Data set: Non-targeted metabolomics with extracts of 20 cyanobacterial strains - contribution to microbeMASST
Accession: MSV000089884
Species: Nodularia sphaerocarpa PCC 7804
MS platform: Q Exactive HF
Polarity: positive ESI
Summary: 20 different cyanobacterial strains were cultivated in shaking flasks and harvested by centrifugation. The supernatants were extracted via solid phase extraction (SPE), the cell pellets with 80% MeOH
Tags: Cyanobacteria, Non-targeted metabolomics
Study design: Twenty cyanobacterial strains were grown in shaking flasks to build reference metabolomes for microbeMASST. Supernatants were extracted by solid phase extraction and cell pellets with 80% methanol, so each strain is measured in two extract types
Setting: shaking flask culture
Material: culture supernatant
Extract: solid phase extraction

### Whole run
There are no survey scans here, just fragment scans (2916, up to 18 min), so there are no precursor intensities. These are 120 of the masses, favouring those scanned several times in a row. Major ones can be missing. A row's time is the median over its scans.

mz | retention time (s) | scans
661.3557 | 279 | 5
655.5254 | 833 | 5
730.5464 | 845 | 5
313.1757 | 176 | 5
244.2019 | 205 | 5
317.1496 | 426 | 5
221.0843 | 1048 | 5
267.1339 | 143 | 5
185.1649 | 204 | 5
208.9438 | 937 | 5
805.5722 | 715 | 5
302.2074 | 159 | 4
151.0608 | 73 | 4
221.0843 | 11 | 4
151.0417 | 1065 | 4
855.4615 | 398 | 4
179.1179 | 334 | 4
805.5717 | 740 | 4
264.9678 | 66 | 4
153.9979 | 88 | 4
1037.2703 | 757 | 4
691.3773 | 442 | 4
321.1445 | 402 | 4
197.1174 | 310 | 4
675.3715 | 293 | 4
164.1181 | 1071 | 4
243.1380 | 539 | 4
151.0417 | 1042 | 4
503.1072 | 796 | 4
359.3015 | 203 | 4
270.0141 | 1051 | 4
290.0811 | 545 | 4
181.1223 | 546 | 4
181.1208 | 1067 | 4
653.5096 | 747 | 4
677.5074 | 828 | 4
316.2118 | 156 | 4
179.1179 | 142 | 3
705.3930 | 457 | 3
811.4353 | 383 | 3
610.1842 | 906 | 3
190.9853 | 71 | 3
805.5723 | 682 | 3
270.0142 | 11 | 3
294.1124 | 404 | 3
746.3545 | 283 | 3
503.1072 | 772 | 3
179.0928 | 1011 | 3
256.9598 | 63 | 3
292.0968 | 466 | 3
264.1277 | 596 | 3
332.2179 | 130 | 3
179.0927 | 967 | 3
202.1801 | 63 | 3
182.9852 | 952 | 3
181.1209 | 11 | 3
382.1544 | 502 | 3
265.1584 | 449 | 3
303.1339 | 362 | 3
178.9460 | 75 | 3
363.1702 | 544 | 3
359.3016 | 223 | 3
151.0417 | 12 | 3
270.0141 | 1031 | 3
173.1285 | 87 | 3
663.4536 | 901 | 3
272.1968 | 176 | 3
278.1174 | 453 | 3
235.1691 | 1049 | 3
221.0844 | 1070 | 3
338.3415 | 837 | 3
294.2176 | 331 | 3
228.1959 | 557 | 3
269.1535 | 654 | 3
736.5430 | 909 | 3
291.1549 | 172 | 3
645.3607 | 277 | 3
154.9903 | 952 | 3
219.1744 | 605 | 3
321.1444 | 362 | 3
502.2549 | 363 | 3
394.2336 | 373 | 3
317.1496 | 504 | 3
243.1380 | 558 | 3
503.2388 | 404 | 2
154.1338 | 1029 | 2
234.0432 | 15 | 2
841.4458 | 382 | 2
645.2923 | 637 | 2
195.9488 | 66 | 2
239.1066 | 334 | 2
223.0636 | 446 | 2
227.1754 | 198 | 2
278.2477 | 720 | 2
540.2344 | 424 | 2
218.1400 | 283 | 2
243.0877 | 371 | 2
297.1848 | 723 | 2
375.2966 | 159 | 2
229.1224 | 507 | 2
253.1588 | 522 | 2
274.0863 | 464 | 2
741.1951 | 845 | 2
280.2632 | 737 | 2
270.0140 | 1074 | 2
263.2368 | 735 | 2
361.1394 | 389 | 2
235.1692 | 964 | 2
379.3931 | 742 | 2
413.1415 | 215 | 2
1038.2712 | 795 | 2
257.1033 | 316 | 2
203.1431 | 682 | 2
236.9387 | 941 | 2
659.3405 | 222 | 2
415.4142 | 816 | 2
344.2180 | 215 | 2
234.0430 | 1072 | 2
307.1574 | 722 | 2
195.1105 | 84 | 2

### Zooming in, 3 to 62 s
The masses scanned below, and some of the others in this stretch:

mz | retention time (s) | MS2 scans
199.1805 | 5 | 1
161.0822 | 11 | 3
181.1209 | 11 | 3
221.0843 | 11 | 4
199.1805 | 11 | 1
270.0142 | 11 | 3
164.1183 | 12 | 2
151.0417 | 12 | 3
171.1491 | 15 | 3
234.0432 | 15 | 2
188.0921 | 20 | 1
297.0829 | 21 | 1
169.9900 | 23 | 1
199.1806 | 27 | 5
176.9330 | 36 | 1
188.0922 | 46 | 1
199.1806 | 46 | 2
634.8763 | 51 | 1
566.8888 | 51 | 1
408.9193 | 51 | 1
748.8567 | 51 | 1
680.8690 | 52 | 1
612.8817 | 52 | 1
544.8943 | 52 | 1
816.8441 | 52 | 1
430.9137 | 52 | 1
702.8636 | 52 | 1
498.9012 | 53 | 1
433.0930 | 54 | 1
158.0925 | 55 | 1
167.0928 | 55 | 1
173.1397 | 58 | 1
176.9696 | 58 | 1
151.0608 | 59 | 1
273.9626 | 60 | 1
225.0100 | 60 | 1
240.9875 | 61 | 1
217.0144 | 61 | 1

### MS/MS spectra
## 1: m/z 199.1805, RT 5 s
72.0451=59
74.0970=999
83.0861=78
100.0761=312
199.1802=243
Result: C11H23N2O+; most likely C11H22N2O as [M+H]+. No structure assigned. Confidence 0.96. Class: Organic carbonic acids and derivatives.
Chance of each structure for C11H22N2O [M+H]+: 3-cyclohexyl-1,1-diethylurea, CCN(CC)C(=O)NC1CCCCC1 (20%); none of these (80%)
Annotated peaks: 199.1802 = C11H23N2O+ (precursor); 100.0761 = C5H10NO+; 83.0861 = C6H11+; 74.0970 = C4H12N+; 72.0451 = C3H6NO+

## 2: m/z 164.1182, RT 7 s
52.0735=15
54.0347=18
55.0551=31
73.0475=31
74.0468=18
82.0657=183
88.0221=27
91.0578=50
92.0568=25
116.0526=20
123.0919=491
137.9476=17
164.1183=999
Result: Composition C9H14N3+; not identified further. Confidence 1.00.
Annotated peaks: 164.1183 = C9H14N3+ (precursor); 123.0919 = C7H11N2+; 82.0657 = C5H8N+; 55.0551 = C4H7+

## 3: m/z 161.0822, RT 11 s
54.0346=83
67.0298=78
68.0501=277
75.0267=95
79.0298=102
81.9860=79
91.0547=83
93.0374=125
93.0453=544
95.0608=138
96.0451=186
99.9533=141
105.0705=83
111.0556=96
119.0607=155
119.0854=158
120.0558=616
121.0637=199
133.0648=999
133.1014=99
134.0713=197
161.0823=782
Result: Composition C8H9N4+; not identified further. Confidence 1.00.
Annotated peaks: 161.0823 = C8H9N4+ (precursor); 134.0713 = C7H8N3+; 121.0637 = C6H7N3+•; 120.0558 = C6H6N3+; 119.0607 = C7H7N2+; 95.0608 = C5H7N2+; 93.0453 = C5H5N2+; 79.0298 = C4H3N2+; 68.0501 = C4H6N+; 67.0298 = C3H3N2+; 54.0346 = C3H4N+

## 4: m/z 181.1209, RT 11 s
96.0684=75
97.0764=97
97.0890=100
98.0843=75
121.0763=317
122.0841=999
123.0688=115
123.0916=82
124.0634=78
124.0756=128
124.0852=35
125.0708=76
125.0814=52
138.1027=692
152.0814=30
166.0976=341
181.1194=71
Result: Small ions: 166.0976 C8H12N3O+, 138.1027 C7H12N3+, 125.0708 C6H9N2O+, 124.0756 C7H10NO+, 123.0916 C7H11N2+, 121.0763 C7H9N2+. Formula: undetermined. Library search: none.

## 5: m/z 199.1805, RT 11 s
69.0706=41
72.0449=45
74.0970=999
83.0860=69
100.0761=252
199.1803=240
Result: C11H23N2O+; most likely C11H22N2O as [M+H]+. No structure assigned. Confidence 0.96. Class: Organic carbonic acids and derivatives.
Chance of each structure for C11H22N2O [M+H]+: 3-cyclohexyl-1,1-diethylurea, CCN(CC)C(=O)NC1CCCCC1 (20%); none of these (80%)
Annotated peaks: 199.1803 = C11H23N2O+ (precursor); 100.0761 = C5H10NO+; 83.0860 = C6H11+; 74.0970 = C4H12N+; 72.0449 = C3H6NO+; 69.0706 = C5H9+

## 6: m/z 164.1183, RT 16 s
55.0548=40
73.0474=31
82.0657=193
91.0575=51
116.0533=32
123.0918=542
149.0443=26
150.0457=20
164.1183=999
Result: Composition C9H14N3+; not identified further. Confidence 1.00.
Annotated peaks: 164.1183 = C9H14N3+ (precursor); 123.0918 = C7H11N2+; 82.0657 = C5H8N+; 55.0548 = C4H7+

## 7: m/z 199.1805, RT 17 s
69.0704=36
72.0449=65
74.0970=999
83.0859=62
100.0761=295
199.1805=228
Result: C11H23N2O+; most likely C11H22N2O as [M+H]+. No structure assigned. Confidence 0.96. Class: Organic carbonic acids and derivatives.
Chance of each structure for C11H22N2O [M+H]+: 3-cyclohexyl-1,1-diethylurea, CCN(CC)C(=O)NC1CCCCC1 (20%); none of these (80%)
Annotated peaks: 199.1805 = C11H23N2O+ (precursor); 100.0761 = C5H10NO+; 83.0859 = C6H11+; 74.0970 = C4H12N+; 72.0449 = C3H6NO+

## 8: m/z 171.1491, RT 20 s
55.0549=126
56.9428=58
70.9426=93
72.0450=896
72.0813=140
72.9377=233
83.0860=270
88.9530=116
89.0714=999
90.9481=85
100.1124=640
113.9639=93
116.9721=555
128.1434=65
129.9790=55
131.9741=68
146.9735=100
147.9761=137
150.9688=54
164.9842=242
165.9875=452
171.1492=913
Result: C9H19N2O+; most likely C9H18N2O as [M+H]+. No structure assigned. Confidence 0.96.
Annotated peaks: 171.1492 = C9H19N2O+ (precursor); 128.1434 = C8H18N+; 100.1124 = C6H14N+; 89.0714 = C3H9N2O+; 83.0860 = C6H11+; 72.0813 = C4H10N+; 72.0450 = C3H6NO+; 55.0549 = C4H7+

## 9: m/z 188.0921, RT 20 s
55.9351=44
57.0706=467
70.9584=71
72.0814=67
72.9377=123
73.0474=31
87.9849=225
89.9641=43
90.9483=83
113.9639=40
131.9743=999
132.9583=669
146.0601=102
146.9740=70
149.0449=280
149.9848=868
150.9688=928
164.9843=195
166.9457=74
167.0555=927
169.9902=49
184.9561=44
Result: Likely siloxane background ion. Confidence 0.95.

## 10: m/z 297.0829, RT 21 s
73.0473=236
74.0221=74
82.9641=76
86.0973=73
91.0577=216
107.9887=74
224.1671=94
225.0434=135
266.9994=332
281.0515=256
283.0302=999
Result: Likely iron adduct ion: FeC10H25O4S+. Confidence 0.68.

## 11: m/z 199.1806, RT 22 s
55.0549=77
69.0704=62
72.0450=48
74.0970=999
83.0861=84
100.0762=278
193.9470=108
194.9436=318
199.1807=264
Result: C11H23N2O+; most likely C11H22N2O as [M+H]+. No structure assigned. Confidence 0.93. Class: Organic carbonic acids and derivatives.
Chance of each structure for C11H22N2O [M+H]+: 3-cyclohexyl-1,1-diethylurea, CCN(CC)C(=O)NC1CCCCC1 (20%); none of these (80%)
Annotated peaks: 199.1807 = C11H23N2O+ (precursor); 100.0762 = C5H10NO+; 83.0861 = C6H11+; 74.0970 = C4H12N+; 72.0450 = C3H6NO+; 69.0704 = C5H9+; 55.0549 = C4H7+

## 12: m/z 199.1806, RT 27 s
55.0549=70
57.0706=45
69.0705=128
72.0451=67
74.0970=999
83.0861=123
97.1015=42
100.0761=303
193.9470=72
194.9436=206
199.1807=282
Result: C11H23N2O+; most likely C11H22N2O as [M+H]+. No structure assigned. Confidence 0.93. Class: Organic carbonic acids and derivatives.
Chance of each structure for C11H22N2O [M+H]+: 3-cyclohexyl-1,1-diethylurea, CCN(CC)C(=O)NC1CCCCC1 (20%); none of these (80%)
Annotated peaks: 199.1807 = C11H23N2O+ (precursor); 100.0761 = C5H10NO+; 97.1015 = C7H13+; 83.0861 = C6H11+; 74.0970 = C4H12N+; 72.0451 = C3H6NO+; 69.0705 = C5H9+; 57.0706 = C4H9+; 55.0549 = C4H7+

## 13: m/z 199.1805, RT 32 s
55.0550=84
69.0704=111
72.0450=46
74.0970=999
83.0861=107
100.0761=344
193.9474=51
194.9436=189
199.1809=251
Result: C11H23N2O+; most likely C11H22N2O as [M+H]+. No structure assigned. Confidence 0.94. Class: Organic carbonic acids and derivatives.
Chance of each structure for C11H22N2O [M+H]+: 3-cyclohexyl-1,1-diethylurea, CCN(CC)C(=O)NC1CCCCC1 (20%); none of these (80%)
Annotated peaks: 199.1809 = C11H23N2O+ (precursor); 100.0761 = C5H10NO+; 83.0861 = C6H11+; 74.0970 = C4H12N+; 72.0450 = C3H6NO+; 69.0704 = C5H9+; 55.0550 = C4H7+

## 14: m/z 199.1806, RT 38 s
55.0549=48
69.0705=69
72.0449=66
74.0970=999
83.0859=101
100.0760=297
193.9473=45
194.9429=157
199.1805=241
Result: C11H23N2O+; most likely C11H22N2O as [M+H]+. No structure assigned. Confidence 0.95. Class: Organic carbonic acids and derivatives.
Chance of each structure for C11H22N2O [M+H]+: 3-cyclohexyl-1,1-diethylurea, CCN(CC)C(=O)NC1CCCCC1 (20%); none of these (80%)
Annotated peaks: 199.1805 = C11H23N2O+ (precursor); 100.0760 = C5H10NO+; 83.0859 = C6H11+; 74.0970 = C4H12N+; 72.0449 = C3H6NO+; 69.0705 = C5H9+; 55.0549 = C4H7+

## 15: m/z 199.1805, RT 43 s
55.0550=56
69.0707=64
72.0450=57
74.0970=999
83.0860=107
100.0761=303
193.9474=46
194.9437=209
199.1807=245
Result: C11H23N2O+; most likely C11H22N2O as [M+H]+. No structure assigned. Confidence 0.95. Class: Organic carbonic acids and derivatives.
Chance of each structure for C11H22N2O [M+H]+: 3-cyclohexyl-1,1-diethylurea, CCN(CC)C(=O)NC1CCCCC1 (20%); none of these (80%)
Annotated peaks: 199.1807 = C11H23N2O+ (precursor); 100.0761 = C5H10NO+; 83.0860 = C6H11+; 74.0970 = C4H12N+; 72.0450 = C3H6NO+; 69.0707 = C5H9+; 55.0550 = C4H7+

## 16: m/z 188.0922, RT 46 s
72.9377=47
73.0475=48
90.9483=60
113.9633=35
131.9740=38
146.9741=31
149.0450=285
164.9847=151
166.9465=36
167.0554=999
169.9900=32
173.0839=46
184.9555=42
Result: Likely siloxane background ion. Confidence 0.95.

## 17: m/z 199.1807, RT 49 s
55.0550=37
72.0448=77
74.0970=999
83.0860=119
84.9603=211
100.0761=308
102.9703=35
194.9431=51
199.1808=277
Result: C11H23N2O+; most likely C11H22N2O as [M+H]+. No structure assigned. Confidence 0.94. Class: Organic carbonic acids and derivatives.
Chance of each structure for C11H22N2O [M+H]+: 3-cyclohexyl-1,1-diethylurea, CCN(CC)C(=O)NC1CCCCC1 (20%); none of these (80%)
Annotated peaks: 199.1808 = C11H23N2O+ (precursor); 100.0761 = C5H10NO+; 83.0860 = C6H11+; 74.0970 = C4H12N+; 72.0448 = C3H6NO+

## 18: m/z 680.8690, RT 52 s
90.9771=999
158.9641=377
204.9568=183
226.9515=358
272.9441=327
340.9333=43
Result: Likely inorganic or metal-containing ion. Confidence 0.80.

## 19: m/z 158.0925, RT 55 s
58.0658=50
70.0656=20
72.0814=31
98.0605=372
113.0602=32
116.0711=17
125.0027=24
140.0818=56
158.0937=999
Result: Composition C6H12N3O2+; not identified further. Confidence 0.98.
Chance of each structure for C6H11N3O2 [M+H]+: 3-[(5R)-2-amino-4,5-dihydro-1H-imidazol-5-yl]propanoic acid, NC1=NCC(CCC(=O)O)N1 (5%); 2-(4,5-dioxopentyl)guanidine, NC(N)=NCCCC(=O)C=O (5%); none of these (90%)
Annotated peaks: 158.0937 = C6H12N3O2+ (precursor); 140.0818 = C6H10N3O+; 116.0711 = C5H10NO2+; 98.0605 = C5H8NO+; 72.0814 = C4H10N+; 70.0656 = C4H8N+; 58.0658 = C3H8N+

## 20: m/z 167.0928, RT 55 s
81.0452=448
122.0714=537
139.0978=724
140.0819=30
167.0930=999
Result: Composition C7H11N4O+; not identified further. Confidence 1.00.
Annotated peaks: 167.0930 = C7H11N4O+ (precursor); 140.0819 = C6H10N3O+; 139.0978 = C6H11N4+; 122.0714 = C6H8N3+; 81.0452 = C4H5N2+

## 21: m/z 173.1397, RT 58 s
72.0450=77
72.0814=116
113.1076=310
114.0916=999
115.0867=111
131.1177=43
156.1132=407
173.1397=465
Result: Putatively Acetylagmatine (C7H16N4O, [M+H]+): CC(=O)NCCCCN=C(N)N.
Annotated peaks: 173.1397 = C7H17N4O+ (precursor); 156.1132 = C7H14N3O+; 131.1177 = C6H15N2O+; 115.0867 = C5H11N2O+; 114.0916 = C6H12NO+ (*CCCCNC(C)=O); 113.1076 = C6H13N2+

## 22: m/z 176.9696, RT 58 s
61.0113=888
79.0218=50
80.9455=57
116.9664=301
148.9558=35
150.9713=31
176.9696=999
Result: Likely inorganic or metal-containing ion. Confidence 0.80.

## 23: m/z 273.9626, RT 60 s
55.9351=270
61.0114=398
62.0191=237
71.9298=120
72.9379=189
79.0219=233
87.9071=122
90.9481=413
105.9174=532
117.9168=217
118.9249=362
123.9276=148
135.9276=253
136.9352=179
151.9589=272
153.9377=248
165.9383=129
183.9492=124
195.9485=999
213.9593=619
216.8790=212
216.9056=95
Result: Likely inorganic or metal-containing ion. Confidence 0.80.

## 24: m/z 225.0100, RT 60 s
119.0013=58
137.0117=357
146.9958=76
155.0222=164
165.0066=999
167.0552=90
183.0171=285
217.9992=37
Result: Tentative composition C7H10KN2O2S+. Confidence 0.85.
Annotated peaks: 165.0066 = C5H6KN2O2+; 155.0222 = C4H8KN2O2+; 146.9958 = C5H4KN2O+; 137.0117 = C4H6KN2O+; 119.0013 = C4H4KN2+

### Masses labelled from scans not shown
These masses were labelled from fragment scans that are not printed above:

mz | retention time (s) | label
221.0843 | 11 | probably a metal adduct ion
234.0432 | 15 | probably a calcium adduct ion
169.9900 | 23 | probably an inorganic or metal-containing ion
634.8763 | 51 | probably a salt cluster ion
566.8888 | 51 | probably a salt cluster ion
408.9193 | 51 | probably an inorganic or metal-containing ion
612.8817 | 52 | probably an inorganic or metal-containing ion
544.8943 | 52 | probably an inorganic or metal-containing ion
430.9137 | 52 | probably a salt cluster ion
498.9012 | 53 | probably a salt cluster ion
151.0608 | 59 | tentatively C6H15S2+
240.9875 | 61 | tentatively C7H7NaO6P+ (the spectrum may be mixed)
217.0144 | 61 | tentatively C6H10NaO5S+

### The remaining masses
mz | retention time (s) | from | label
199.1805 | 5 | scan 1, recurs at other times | probably C11H22N2O [M+H]+ (perhaps background, or a peak's tail)
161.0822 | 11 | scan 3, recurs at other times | C8H9N4+ (perhaps background, or a peak's tail)
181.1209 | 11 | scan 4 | unknown
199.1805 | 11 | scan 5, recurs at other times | probably C11H22N2O [M+H]+ (perhaps background, or a peak's tail)
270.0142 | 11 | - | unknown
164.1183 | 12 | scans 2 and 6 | C9H14N3+
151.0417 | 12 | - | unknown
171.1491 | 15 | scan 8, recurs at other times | probably C9H18N2O [M+H]+ (perhaps background, or a peak's tail)
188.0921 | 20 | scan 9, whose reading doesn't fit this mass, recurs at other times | unknown (perhaps background, or a peak's tail)
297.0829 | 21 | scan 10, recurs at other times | probably an iron adduct ion (perhaps background, or a peak's tail)
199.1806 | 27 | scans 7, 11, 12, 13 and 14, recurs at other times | probably C11H22N2O [M+H]+ (perhaps background, or a peak's tail)
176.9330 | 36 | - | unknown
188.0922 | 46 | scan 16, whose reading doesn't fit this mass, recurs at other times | unknown (perhaps background, or a peak's tail)
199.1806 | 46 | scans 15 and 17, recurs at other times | probably C11H22N2O [M+H]+ (perhaps background, or a peak's tail)
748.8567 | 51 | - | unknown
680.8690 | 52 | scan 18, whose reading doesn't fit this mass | unknown
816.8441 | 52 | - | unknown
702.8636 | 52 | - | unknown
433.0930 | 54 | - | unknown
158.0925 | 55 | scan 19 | C6H12N3O2+
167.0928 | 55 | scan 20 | C7H11N4O+
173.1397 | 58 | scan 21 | putatively Acetylagmatine, C7H16N4O [M+H]+
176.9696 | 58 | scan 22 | probably an inorganic or metal-containing ion
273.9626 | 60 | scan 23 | probably an inorganic or metal-containing ion
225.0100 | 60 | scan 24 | tentatively C7H10KN2O2S+